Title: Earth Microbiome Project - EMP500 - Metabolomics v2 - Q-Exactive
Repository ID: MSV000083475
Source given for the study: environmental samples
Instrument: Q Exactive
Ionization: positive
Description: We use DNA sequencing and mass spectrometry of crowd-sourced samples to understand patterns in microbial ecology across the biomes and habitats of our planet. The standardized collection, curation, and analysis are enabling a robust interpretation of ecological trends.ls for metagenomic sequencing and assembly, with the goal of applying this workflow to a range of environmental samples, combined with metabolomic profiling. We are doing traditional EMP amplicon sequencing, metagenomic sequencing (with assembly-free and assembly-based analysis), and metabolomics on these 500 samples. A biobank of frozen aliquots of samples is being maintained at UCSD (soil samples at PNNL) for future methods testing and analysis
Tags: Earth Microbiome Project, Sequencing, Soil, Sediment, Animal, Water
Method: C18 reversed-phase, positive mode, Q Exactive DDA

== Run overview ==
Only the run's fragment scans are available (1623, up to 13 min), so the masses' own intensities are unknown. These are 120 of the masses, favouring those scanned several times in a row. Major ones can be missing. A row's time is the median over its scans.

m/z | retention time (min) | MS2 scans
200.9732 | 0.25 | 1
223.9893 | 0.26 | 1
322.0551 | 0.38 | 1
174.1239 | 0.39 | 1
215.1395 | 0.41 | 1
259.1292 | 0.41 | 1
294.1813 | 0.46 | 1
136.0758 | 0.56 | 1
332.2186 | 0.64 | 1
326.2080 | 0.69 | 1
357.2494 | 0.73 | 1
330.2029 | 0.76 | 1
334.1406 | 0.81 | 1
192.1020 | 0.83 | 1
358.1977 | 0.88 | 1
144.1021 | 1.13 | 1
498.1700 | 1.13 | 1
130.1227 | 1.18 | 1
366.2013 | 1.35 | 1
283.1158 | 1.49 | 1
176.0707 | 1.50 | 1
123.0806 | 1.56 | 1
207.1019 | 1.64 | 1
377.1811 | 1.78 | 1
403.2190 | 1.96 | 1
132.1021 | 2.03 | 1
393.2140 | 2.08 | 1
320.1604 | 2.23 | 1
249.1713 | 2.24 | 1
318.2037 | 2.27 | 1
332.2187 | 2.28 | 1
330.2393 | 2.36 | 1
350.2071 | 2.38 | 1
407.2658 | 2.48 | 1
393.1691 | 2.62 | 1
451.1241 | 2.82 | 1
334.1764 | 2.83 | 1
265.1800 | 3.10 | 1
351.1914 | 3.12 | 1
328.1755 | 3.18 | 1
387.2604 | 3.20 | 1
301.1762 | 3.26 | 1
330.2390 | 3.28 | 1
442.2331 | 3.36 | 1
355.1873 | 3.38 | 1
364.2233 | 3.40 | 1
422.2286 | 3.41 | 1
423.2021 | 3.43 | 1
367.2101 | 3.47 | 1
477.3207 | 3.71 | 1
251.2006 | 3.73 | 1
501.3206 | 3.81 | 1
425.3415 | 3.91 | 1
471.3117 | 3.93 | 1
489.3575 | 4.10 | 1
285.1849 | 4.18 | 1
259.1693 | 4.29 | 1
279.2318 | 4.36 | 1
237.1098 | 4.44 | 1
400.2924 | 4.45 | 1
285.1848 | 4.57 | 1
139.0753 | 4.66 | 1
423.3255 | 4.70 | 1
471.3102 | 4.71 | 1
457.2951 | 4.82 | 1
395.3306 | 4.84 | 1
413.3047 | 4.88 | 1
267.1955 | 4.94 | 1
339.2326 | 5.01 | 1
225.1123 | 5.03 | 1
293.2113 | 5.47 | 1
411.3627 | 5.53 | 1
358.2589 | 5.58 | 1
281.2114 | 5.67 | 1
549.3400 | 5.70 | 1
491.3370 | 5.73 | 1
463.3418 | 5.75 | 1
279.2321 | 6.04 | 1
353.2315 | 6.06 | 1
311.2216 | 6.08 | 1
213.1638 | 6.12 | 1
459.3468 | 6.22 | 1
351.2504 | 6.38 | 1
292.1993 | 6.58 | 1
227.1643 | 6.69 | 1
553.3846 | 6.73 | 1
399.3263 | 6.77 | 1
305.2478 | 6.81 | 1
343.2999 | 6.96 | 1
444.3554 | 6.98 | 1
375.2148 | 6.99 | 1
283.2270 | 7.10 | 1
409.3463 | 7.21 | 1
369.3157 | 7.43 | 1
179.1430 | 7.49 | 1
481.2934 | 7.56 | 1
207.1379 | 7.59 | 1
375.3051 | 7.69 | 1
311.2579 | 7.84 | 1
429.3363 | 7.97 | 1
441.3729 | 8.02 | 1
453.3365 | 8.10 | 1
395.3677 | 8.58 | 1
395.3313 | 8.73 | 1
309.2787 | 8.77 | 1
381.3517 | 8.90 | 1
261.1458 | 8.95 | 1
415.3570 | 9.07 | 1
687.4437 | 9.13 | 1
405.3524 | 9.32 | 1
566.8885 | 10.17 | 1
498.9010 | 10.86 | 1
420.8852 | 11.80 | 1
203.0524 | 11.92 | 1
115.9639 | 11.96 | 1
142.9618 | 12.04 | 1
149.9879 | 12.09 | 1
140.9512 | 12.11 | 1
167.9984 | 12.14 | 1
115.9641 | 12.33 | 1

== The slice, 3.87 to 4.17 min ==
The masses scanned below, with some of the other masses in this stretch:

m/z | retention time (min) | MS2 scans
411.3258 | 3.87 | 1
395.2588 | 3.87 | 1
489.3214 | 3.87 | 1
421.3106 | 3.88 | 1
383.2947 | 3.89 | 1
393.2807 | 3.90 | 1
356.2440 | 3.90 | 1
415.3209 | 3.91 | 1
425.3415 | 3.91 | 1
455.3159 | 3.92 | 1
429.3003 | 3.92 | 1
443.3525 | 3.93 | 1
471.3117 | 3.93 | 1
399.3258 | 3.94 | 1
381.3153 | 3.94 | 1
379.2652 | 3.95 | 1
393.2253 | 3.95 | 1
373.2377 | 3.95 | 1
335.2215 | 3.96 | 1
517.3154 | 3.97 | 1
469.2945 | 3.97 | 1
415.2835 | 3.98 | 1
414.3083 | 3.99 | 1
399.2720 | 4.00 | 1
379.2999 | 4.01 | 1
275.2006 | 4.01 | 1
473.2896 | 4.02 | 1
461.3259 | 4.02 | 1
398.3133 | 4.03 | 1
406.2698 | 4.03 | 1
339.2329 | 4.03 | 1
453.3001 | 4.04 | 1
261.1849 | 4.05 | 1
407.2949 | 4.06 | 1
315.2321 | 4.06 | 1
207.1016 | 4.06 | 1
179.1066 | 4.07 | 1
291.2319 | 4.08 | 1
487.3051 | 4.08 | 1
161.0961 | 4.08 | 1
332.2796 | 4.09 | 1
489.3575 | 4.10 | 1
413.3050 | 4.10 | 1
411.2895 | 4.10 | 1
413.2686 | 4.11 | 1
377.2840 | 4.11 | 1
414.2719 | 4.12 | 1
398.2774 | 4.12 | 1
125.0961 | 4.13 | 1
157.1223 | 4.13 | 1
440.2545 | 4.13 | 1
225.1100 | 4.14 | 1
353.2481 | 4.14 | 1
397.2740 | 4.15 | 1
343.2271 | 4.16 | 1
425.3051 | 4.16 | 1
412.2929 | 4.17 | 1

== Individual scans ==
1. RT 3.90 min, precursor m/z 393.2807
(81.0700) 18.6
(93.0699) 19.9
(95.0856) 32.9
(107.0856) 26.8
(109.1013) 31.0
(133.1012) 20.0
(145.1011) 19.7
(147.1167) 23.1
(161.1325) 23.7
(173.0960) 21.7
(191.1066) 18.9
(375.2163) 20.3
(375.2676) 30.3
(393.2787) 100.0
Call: Precursor ion composition C27H37O2+; no structure assigned.
Peaks:
393.2787 precursor
375.2676 C27H35O+
191.1066 C12H15O2+
173.0960 C12H13O+
161.1325 C12H17+
109.1013 C8H13+
107.0856 C8H11+
95.0856 C7H11+
93.0699 C7H9+
81.0700 C6H9+

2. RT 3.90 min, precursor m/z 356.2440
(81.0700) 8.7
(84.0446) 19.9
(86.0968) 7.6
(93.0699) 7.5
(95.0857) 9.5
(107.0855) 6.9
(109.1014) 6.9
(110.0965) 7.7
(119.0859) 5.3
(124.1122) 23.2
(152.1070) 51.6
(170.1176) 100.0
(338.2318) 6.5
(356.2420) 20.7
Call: Tentative composition C19H34NO5+. Confidence 0.80.
Peaks:
356.2420 precursor
338.2318 C19H32NO4+
170.1176 C9H16NO2+
152.1070 C9H14NO+
124.1122 C8H14N+
119.0859 C9H11+
110.0965 C7H12N+
109.1014 C8H13+
107.0855 C8H11+
95.0857 C7H11+
93.0699 C7H9+
86.0968 C5H12N+
84.0446 C4H6NO+
81.0700 C6H9+

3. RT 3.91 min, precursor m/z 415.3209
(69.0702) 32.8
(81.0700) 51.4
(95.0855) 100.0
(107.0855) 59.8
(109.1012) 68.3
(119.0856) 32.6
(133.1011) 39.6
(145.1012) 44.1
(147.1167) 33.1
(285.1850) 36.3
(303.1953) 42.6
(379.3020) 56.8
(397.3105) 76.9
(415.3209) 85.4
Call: Level 3: related to the [M+H]+ ion of 7-Oxocholesterol, CC(C)CCCC(C)C1CCC2C3C(=O)C=C4CC(O)CCC4(C)C3CCC12C, with +O -H2 (+13.9793 Da). Formula C27H42O3, [M+H]+. The link is tentative.
Peaks:
415.3209 precursor
397.3105 C27H41O2+
285.1850 C19H25O2+
119.0856 C9H11+
109.1012 C8H13+
107.0855 C8H11+
95.0855 C7H11+
81.0700 C6H9+
69.0702 C5H9+

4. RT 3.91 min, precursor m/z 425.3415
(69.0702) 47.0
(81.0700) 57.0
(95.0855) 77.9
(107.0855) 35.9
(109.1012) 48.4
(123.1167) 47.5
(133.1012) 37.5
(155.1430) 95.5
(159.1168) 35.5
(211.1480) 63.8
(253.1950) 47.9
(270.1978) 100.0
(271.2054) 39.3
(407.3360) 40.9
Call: Formula candidates: C29H45O2+ 0.90. Assuming C29H45O2+: fragment formulas: 271.2054 C19H27O+, 253.1950 C19H25+, 211.1480 C16H19+, 155.1430 C10H19O+, 123.1167 C9H15+, 109.1012 C8H13+, 107.0855 C8H11+, 95.0855 C7H11+, 81.0700 C6H9+, 69.0702 C5H9+. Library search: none. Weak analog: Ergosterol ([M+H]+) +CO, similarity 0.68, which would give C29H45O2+.

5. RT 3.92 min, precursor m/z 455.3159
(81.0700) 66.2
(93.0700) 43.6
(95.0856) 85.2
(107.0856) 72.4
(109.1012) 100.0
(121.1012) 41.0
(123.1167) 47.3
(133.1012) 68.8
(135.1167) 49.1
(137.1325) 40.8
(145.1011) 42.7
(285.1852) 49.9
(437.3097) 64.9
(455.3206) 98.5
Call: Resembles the [M+H-H2O]+ spectrum of enoxolone (CC1(C(=O)O)CCC2(C)CCC3(C)C(=CC(=O)C4C5(C)CCC(O)C(C)(C)C5CCC43C)C2C1, m/z 453.3363); the precursor differs by +O -CH2. Ion formula C29H43O4+. The link is tentative.
Peaks:
455.3206 precursor
123.1167 C9H15+
109.1012 C8H13+
107.0856 C8H11+
95.0856 C7H11+
93.0700 C7H9+
81.0700 C6H9+

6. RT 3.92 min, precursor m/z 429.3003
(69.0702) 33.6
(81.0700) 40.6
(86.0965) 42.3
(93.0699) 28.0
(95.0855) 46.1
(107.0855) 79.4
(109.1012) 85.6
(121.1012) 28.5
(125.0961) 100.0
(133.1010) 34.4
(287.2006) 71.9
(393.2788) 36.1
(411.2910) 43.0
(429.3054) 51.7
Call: Losses from the precursor: 2 H2O to 393.2788. Low-mass fragments fit 125.0961 C8H13O+, 109.1012 C8H13+, 107.0855 C8H11+, 95.0855 C7H11+, 93.0699 C7H9+, 86.0965 C5H12N+, 81.0700 C6H9+, 69.0702 C5H9+. Possible markers: 86.0965 (leucine or isoleucine immonium). Formula: undetermined. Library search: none.

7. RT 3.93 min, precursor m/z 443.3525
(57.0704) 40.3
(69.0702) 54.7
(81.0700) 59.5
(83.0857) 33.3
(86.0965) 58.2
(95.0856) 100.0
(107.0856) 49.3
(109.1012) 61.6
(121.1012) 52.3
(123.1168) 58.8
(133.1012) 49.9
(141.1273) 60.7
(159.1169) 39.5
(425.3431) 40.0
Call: Losses from the precursor: H2O to 425.3431. Low-mass fragments fit 141.1273 C9H17O+, 123.1168 C9H15+, 109.1012 C8H13+, 107.0856 C8H11+, 95.0856 C7H11+, 86.0965 C5H12N+, 83.0857 C6H11+, 81.0700 C6H9+, 69.0702 C5H9+, 57.0704 C4H9+. Possible markers: 86.0965 (leucine or isoleucine immonium). Formula: undetermined. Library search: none.

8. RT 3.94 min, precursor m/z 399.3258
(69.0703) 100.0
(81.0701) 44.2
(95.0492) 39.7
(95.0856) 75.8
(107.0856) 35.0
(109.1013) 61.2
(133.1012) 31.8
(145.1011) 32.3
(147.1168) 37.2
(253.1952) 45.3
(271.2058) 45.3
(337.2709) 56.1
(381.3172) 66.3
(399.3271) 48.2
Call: Ion formula C27H43O2+; adduct and structure open. Confidence 1.00.
Possible structures for C27H46O4 [M+H-2H2O]+ (probability):
0.06 CC(CCCC(C)(C)O)C1CCC2C3CC(=O)C4(O)CC(O)CCC4(C)C3CCC12C
0.05 CC(CCCC(C)(C)O)C1CCC2C3CC(=O)C4C(O)C(O)CCC4(C)C3CCC12C
0.89 other
Peaks:
399.3271 precursor
271.2058 C19H27O+
253.1952 C19H25+
109.1013 C8H13+
107.0856 C8H11+
95.0856 C7H11+
95.0492 C6H7O+
81.0701 C6H9+
69.0703 C5H9+

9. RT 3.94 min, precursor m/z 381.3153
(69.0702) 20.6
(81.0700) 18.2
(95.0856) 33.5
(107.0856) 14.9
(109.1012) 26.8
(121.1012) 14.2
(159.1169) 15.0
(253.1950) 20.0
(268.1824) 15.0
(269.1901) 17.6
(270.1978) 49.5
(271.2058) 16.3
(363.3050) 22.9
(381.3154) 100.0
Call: Ion formula C27H41O+; adduct and structure open. Confidence 1.00. Class: Steroids and steroid derivatives.
Peaks:
381.3154 precursor
363.3050 C27H39+
271.2058 C19H27O+
270.1978 C19H26O+•
269.1901 C19H25O+
268.1824 C19H24O+•
253.1950 C19H25+
109.1012 C8H13+
107.0856 C8H11+
95.0856 C7H11+
81.0700 C6H9+
69.0702 C5H9+

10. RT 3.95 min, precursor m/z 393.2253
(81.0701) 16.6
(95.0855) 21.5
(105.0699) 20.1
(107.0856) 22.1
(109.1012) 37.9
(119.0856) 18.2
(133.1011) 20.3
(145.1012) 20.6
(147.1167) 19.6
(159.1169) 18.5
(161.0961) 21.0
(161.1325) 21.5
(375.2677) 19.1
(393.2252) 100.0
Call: Ion C20H34NaO6+, likely [M+Na]+ of C20H34O6; structure open. Confidence 0.96.
Peaks:
393.2252 precursor
161.1325 C12H17+
161.0961 C11H13O+
119.0856 C9H11+
109.1012 C8H13+
107.0856 C8H11+
105.0699 C8H9+
95.0855 C7H11+
81.0701 C6H9+

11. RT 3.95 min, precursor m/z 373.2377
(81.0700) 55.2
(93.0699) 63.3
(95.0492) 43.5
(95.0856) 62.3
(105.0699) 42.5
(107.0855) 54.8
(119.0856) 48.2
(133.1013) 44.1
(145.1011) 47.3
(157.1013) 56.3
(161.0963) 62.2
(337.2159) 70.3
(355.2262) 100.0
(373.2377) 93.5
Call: The ion is best explained as C23H33O4+.
Peaks:
373.2377 precursor
355.2262 C23H31O3+
337.2159 C23H29O2+
161.0963 C11H13O+
157.1013 C12H13+
119.0856 C9H11+
107.0855 C8H11+
105.0699 C8H9+
95.0856 C7H11+
95.0492 C6H7O+
93.0699 C7H9+
81.0700 C6H9+

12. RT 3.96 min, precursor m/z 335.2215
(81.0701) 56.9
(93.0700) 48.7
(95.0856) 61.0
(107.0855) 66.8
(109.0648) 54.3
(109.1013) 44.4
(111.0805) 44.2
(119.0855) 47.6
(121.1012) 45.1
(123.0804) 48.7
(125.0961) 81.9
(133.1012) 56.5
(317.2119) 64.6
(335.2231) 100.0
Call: Ion formula C20H31O4+; adduct and structure open. Confidence 1.00.
Peaks:
335.2231 precursor
317.2119 C20H29O3+
125.0961 C8H13O+
123.0804 C8H11O+
119.0855 C9H11+
111.0805 C7H11O+
109.1013 C8H13+
109.0648 C7H9O+
107.0855 C8H11+
95.0856 C7H11+
93.0700 C7H9+
81.0701 C6H9+

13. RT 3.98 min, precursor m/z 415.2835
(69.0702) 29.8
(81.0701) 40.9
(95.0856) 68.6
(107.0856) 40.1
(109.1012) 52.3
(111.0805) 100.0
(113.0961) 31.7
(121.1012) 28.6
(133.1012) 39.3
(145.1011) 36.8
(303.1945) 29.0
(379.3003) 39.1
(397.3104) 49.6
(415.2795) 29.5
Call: Ion formula C26H39O4+; adduct and structure open. Confidence 0.98.
Peaks:
113.0961 C7H13O+
111.0805 C7H11O+
109.1012 C8H13+
107.0856 C8H11+
95.0856 C7H11+
81.0701 C6H9+
69.0702 C5H9+

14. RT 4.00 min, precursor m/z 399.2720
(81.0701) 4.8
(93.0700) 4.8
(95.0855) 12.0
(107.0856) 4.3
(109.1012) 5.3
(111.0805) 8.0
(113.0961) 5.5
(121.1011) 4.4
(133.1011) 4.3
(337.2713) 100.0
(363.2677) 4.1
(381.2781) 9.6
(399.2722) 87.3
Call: Low-mass fragments fit 113.0961 C7H13O+, 111.0805 C7H11O+, 109.1012 C8H13+, 95.0855 C7H11+. Formula: undetermined. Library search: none.

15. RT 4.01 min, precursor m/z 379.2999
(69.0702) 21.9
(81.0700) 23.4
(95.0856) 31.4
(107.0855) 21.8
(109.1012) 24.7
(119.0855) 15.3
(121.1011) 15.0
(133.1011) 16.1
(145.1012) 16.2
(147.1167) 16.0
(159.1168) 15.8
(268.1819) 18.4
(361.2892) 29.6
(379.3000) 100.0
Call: Ion formula C27H39O+; adduct and structure open. Confidence 1.00. Class: Steroids and steroid derivatives.
Peaks:
379.3000 precursor
361.2892 C27H37+
268.1819 C19H24O+•
119.0855 C9H11+
109.1012 C8H13+
107.0855 C8H11+
95.0856 C7H11+
81.0700 C6H9+
69.0702 C5H9+

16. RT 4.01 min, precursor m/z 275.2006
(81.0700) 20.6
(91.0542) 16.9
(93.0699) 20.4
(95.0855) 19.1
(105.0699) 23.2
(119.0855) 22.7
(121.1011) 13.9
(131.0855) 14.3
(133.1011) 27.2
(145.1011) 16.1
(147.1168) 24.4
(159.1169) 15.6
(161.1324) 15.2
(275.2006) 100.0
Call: Ion formula C18H27O2+; adduct and structure open. Confidence 1.00. Class: Fatty Acyls.
Peaks:
275.2006 precursor
161.1324 C12H17+
119.0855 C9H11+
105.0699 C8H9+
95.0855 C7H11+
93.0699 C7H9+
91.0542 C7H7+
81.0700 C6H9+

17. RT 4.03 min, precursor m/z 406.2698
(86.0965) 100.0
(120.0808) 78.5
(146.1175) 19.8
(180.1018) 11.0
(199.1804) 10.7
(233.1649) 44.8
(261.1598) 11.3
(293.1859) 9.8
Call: Ion C22H36N3O4+, likely [M+H]+ of C22H35N3O4; structure open. Confidence 0.98. Class: Polypeptides.
Peaks:
293.1859 C16H25N2O3+
261.1598 C15H21N2O2+
233.1649 C14H21N2O+
199.1804 C11H23N2O+
180.1018 C10H14NO2+
146.1175 C7H16NO2+
120.0808 C8H10N+
86.0965 C5H12N+

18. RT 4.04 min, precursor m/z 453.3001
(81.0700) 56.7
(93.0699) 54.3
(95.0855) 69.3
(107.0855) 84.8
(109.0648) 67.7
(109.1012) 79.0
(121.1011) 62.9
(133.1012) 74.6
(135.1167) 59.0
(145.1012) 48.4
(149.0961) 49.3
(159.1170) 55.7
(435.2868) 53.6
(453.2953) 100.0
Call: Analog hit: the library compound | CC1(C(=O)O)CCC2(C)CCC3(C)C(=C2C1)CC(=O)C1C2(C)CCC(=O)C(C)(C)C2CCC13C | [M+H]+ | delta -16.0313 | -CH4. Ion C29H41O4+, neutral C29H40O4. The scaffold is a hypothesis.
Peaks:
453.2953 precursor
149.0961 C10H13O+
109.1012 C8H13+
109.0648 C7H9O+
107.0855 C8H11+
95.0855 C7H11+
93.0699 C7H9+
81.0700 C6H9+

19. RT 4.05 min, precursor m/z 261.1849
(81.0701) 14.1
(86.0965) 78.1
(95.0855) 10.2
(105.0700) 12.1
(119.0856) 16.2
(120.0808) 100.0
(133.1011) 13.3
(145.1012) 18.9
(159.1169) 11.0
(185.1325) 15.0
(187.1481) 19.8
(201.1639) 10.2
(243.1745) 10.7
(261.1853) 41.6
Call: Losses from the precursor: H2O to 243.1745, C2H4O2 to 201.1639. Low-mass fragments fit 119.0856 C9H11+, 105.0700 C8H9+, 95.0855 C7H11+, 86.0965 C5H12N+, 81.0701 C6H9+. Possible markers: 86.0965 (leucine or isoleucine immonium). Formula: undetermined. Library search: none.

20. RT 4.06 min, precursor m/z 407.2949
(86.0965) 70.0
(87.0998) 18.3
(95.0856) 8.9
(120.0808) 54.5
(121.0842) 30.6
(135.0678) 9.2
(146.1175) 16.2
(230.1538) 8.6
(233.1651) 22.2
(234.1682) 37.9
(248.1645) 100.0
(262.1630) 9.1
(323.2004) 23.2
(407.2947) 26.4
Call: Low-mass fragments fit 146.1175 C7H16NO2+, 120.0808 C8H10N+, 95.0856 C7H11+, 86.0965 C5H12N+. Possible markers: 120.0808 (phenylalanine immonium), 86.0965 (leucine or isoleucine immonium). Formula: undetermined. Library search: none.

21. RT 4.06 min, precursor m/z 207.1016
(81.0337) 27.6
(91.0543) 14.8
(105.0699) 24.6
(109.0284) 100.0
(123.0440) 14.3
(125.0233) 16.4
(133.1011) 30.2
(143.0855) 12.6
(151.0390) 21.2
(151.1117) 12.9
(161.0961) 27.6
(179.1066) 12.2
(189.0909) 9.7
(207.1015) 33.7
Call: Ion formula C12H15O3+; adduct and structure open. Confidence 1.00.
Peaks:
207.1015 precursor
189.0909 C12H13O2+
179.1066 C11H15O2+
161.0961 C11H13O+
151.1117 C10H15O+
151.0390 C8H7O3+
143.0855 C11H11+
125.0233 C6H5O3+
123.0440 C7H7O2+
109.0284 C6H5O2+
105.0699 C8H9+
91.0543 C7H7+
81.0337 C5H5O+

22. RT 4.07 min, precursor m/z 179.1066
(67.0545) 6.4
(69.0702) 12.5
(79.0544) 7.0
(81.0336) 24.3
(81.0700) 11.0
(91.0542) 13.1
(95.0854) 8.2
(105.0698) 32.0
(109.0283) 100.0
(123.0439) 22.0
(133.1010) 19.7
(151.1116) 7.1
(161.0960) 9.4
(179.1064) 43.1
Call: Ion formula C11H15O2+; adduct and structure open. Confidence 0.99.
Peaks:
179.1064 precursor
161.0960 C11H13O+
151.1116 C10H15O+
123.0439 C7H7O2+
109.0283 C6H5O2+
105.0698 C8H9+
95.0854 C7H11+
91.0542 C7H7+
81.0700 C6H9+
81.0336 C5H5O+
79.0544 C6H7+
69.0702 C5H9+
67.0545 C5H7+

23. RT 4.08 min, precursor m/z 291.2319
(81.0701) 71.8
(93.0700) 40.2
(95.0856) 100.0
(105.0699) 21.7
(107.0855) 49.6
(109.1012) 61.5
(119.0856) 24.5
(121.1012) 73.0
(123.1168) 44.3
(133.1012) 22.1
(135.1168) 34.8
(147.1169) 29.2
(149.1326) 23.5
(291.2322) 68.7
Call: Ion formula C19H31O2+; adduct and structure open. Confidence 0.99.
Possible structures (probability):
0.24 CC12CCC3C(CCC4CCCCC43C)C1CC(=O)OC2 as [M+H]+
0.03 CC1(O)CCC2C(CCC3CCCCC32C)C1CCC(=O)O as [M+H-H2O]+
0.73 other
Peaks:
291.2322 precursor
149.1326 C11H17+
123.1168 C9H15+
119.0856 C9H11+
109.1012 C8H13+
107.0855 C8H11+
105.0699 C8H9+
95.0856 C7H11+
93.0700 C7H9+
81.0701 C6H9+

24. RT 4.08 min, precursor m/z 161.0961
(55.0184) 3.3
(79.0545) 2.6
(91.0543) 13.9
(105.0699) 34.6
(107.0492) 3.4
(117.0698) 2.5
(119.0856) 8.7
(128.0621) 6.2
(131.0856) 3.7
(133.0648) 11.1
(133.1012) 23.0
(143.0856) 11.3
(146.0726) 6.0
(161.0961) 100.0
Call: Ion formula C11H13O+; adduct and structure open. Confidence 1.00.
Peaks:
161.0961 precursor
146.0726 C10H10O+•
143.0856 C11H11+
133.0648 C9H9O+
128.0621 C10H8+•
119.0856 C9H11+
117.0698 C9H9+
107.0492 C7H7O+
105.0699 C8H9+
91.0543 C7H7+
79.0545 C6H7+
55.0184 C3H3O+

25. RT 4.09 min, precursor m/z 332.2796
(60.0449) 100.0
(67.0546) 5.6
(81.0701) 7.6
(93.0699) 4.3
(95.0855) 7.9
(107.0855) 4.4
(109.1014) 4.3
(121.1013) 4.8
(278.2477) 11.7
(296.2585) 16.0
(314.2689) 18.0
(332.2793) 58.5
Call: Ion C18H38NO4+, likely [M+H]+ of C18H37NO4; structure open. Confidence 0.95.
Possible structures for C18H37NO4 [M+H]+ (probability):
0.14 OCC(O)CCCCCCCCCCC1CCC(O)C(CO)N1
0.86 other
Peaks:
332.2793 precursor
314.2689 C18H36NO3+
296.2585 C18H34NO2+
278.2477 C18H32NO+
109.1014 C8H13+
107.0855 C8H11+
95.0855 C7H11+
93.0699 C7H9+
81.0701 C6H9+
67.0546 C5H7+
60.0449 C2H6NO+

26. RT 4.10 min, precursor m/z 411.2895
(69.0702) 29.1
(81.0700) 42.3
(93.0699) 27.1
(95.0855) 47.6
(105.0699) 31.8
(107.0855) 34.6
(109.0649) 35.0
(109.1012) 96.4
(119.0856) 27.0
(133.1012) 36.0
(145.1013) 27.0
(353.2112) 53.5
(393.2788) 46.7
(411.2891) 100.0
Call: Ion formula C27H39O3+; adduct and structure open. Confidence 1.00.
Peaks:
411.2891 precursor
393.2788 C27H37O2+
353.2112 C23H29O3+
119.0856 C9H11+
109.1012 C8H13+
109.0649 C7H9O+
107.0855 C8H11+
105.0699 C8H9+
95.0855 C7H11+
93.0699 C7H9+
81.0700 C6H9+
69.0702 C5H9+

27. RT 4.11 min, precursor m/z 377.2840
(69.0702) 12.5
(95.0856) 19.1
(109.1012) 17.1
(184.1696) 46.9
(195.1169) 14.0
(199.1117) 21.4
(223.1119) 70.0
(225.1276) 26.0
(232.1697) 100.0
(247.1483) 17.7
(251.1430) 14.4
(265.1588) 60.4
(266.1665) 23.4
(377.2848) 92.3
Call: Low-mass fragments fit 109.1012 C8H13+, 95.0856 C7H11+, 69.0702 C5H9+. Formula: undetermined. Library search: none.

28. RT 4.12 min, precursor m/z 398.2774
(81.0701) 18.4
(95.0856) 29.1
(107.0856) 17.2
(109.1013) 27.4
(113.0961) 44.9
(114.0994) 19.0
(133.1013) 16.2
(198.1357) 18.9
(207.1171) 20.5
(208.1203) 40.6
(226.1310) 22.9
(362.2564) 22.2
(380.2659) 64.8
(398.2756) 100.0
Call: Losses from the precursor: H2O to 380.2659, 2 H2O to 362.2564. Low-mass fragments fit 113.0961 C7H13O+, 109.1013 C8H13+, 107.0856 C8H11+, 95.0856 C7H11+, 81.0701 C6H9+. Formula: undetermined. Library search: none.

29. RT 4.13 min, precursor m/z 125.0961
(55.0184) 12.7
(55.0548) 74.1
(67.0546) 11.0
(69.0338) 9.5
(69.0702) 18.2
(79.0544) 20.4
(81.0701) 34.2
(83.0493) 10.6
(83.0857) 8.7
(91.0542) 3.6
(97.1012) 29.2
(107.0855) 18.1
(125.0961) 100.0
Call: Ion formula C8H13O+; adduct and structure open. Confidence 1.00.
Peaks:
125.0961 precursor
107.0855 C8H11+
97.1012 C7H13+
91.0542 C7H7+
83.0857 C6H11+
83.0493 C5H7O+
81.0701 C6H9+
79.0544 C6H7+
69.0702 C5H9+
69.0338 C4H5O+
67.0546 C5H7+
55.0548 C4H7+
55.0184 C3H3O+

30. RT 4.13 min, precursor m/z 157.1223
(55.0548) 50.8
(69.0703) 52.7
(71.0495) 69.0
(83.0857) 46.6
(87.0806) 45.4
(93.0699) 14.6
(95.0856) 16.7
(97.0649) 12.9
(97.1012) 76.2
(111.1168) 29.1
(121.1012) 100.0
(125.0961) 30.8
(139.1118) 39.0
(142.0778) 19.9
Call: Ion C9H17O2+, likely [M+H]+ of C9H16O2; structure open. Confidence 0.87.
Possible structures for C9H16O2 [M+H]+ (probability):
0.10 Delta-nonalactone, CCCCC1CCCC(=O)O1
0.08 Allyl hexanoate, C=CCOC(=O)CCCCC
0.06 Hept-trans-2-en-1-yl acetate, CCCCC=CCOC(C)=O
0.06 8-ethyloxocan-2-one, CCC1CCCCCC(=O)O1
0.05 -Nonanolactone, CCCCCC1CCC(=O)O1
0.65 other
Peaks:
139.1118 C9H15O+
125.0961 C8H13O+
111.1168 C8H15+
97.1012 C7H13+
97.0649 C6H9O+
95.0856 C7H11+
93.0699 C7H9+
87.0806 C5H11O+
83.0857 C6H11+
71.0495 C4H7O+
69.0703 C5H9+
55.0548 C4H7+

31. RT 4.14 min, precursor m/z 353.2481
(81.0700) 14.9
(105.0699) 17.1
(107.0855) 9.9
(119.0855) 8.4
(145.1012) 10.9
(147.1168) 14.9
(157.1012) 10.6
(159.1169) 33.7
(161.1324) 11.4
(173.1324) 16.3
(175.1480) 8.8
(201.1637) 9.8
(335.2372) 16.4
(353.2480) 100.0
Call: Ion formula C24H33O2+; adduct and structure open. Confidence 0.99. Class: Steroids and steroid derivatives.
Peaks:
353.2480 precursor
335.2372 C24H31O+
201.1637 C15H21+
175.1480 C13H19+
173.1324 C13H17+
161.1324 C12H17+
157.1012 C12H13+
119.0855 C9H11+
107.0855 C8H11+
105.0699 C8H9+
81.0700 C6H9+

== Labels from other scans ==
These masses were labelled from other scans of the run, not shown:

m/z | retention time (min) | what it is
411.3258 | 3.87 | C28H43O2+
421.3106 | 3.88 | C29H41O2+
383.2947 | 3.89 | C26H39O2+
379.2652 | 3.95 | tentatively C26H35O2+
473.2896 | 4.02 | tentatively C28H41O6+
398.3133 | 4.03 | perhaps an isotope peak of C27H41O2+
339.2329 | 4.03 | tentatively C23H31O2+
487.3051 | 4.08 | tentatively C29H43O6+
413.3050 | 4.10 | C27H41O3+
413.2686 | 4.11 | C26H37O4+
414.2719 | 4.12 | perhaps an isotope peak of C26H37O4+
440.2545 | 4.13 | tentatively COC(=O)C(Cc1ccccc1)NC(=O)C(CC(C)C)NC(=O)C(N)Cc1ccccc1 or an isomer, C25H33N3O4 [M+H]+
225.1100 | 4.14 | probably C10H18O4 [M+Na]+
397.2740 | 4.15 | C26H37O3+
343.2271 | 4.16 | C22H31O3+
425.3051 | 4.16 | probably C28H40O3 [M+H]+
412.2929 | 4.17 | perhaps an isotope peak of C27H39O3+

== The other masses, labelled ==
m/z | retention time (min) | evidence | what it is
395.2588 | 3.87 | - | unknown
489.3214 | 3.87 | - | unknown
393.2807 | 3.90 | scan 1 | C27H37O2+
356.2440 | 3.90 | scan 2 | tentatively C19H34NO5+
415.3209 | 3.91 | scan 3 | probably C27H42O3 [M+H]+
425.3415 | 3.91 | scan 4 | unknown
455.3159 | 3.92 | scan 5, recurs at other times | C29H43O4+ (perhaps background, or a peak's tail)
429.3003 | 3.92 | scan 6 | unknown
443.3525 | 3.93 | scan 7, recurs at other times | unknown (perhaps background, or a peak's tail)
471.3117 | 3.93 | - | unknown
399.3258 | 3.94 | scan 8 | C27H43O2+
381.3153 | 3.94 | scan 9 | C27H41O+
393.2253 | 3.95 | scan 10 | probably C20H34O6 [M+Na]+
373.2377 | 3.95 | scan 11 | C23H33O4+
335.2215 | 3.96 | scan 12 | C20H31O4+
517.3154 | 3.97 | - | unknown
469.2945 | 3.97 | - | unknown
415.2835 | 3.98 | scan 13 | C26H39O4+
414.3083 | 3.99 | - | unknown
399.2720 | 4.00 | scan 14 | unknown
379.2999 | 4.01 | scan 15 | C27H39O+
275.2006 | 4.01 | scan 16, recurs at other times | C18H27O2+ (perhaps background, or a peak's tail)
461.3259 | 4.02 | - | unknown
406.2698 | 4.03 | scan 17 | probably C22H35N3O4 [M+H]+
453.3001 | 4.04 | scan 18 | probably C29H40O4 [M+H]+
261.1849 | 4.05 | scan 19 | unknown
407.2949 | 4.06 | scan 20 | unknown
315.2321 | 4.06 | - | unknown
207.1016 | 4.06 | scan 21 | C12H15O3+
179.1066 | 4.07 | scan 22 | C11H15O2+
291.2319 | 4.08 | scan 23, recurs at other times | C19H31O2+ (perhaps background, or a peak's tail)
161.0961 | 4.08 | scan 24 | C11H13O+
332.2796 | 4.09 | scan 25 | probably C18H37NO4 [M+H]+
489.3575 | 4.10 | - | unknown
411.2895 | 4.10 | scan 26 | C27H39O3+
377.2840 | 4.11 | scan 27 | unknown
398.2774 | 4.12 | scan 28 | unknown
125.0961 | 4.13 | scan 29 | C8H13O+
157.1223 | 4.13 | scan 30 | probably C9H16O2 [M+H]+
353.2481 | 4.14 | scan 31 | C24H33O2+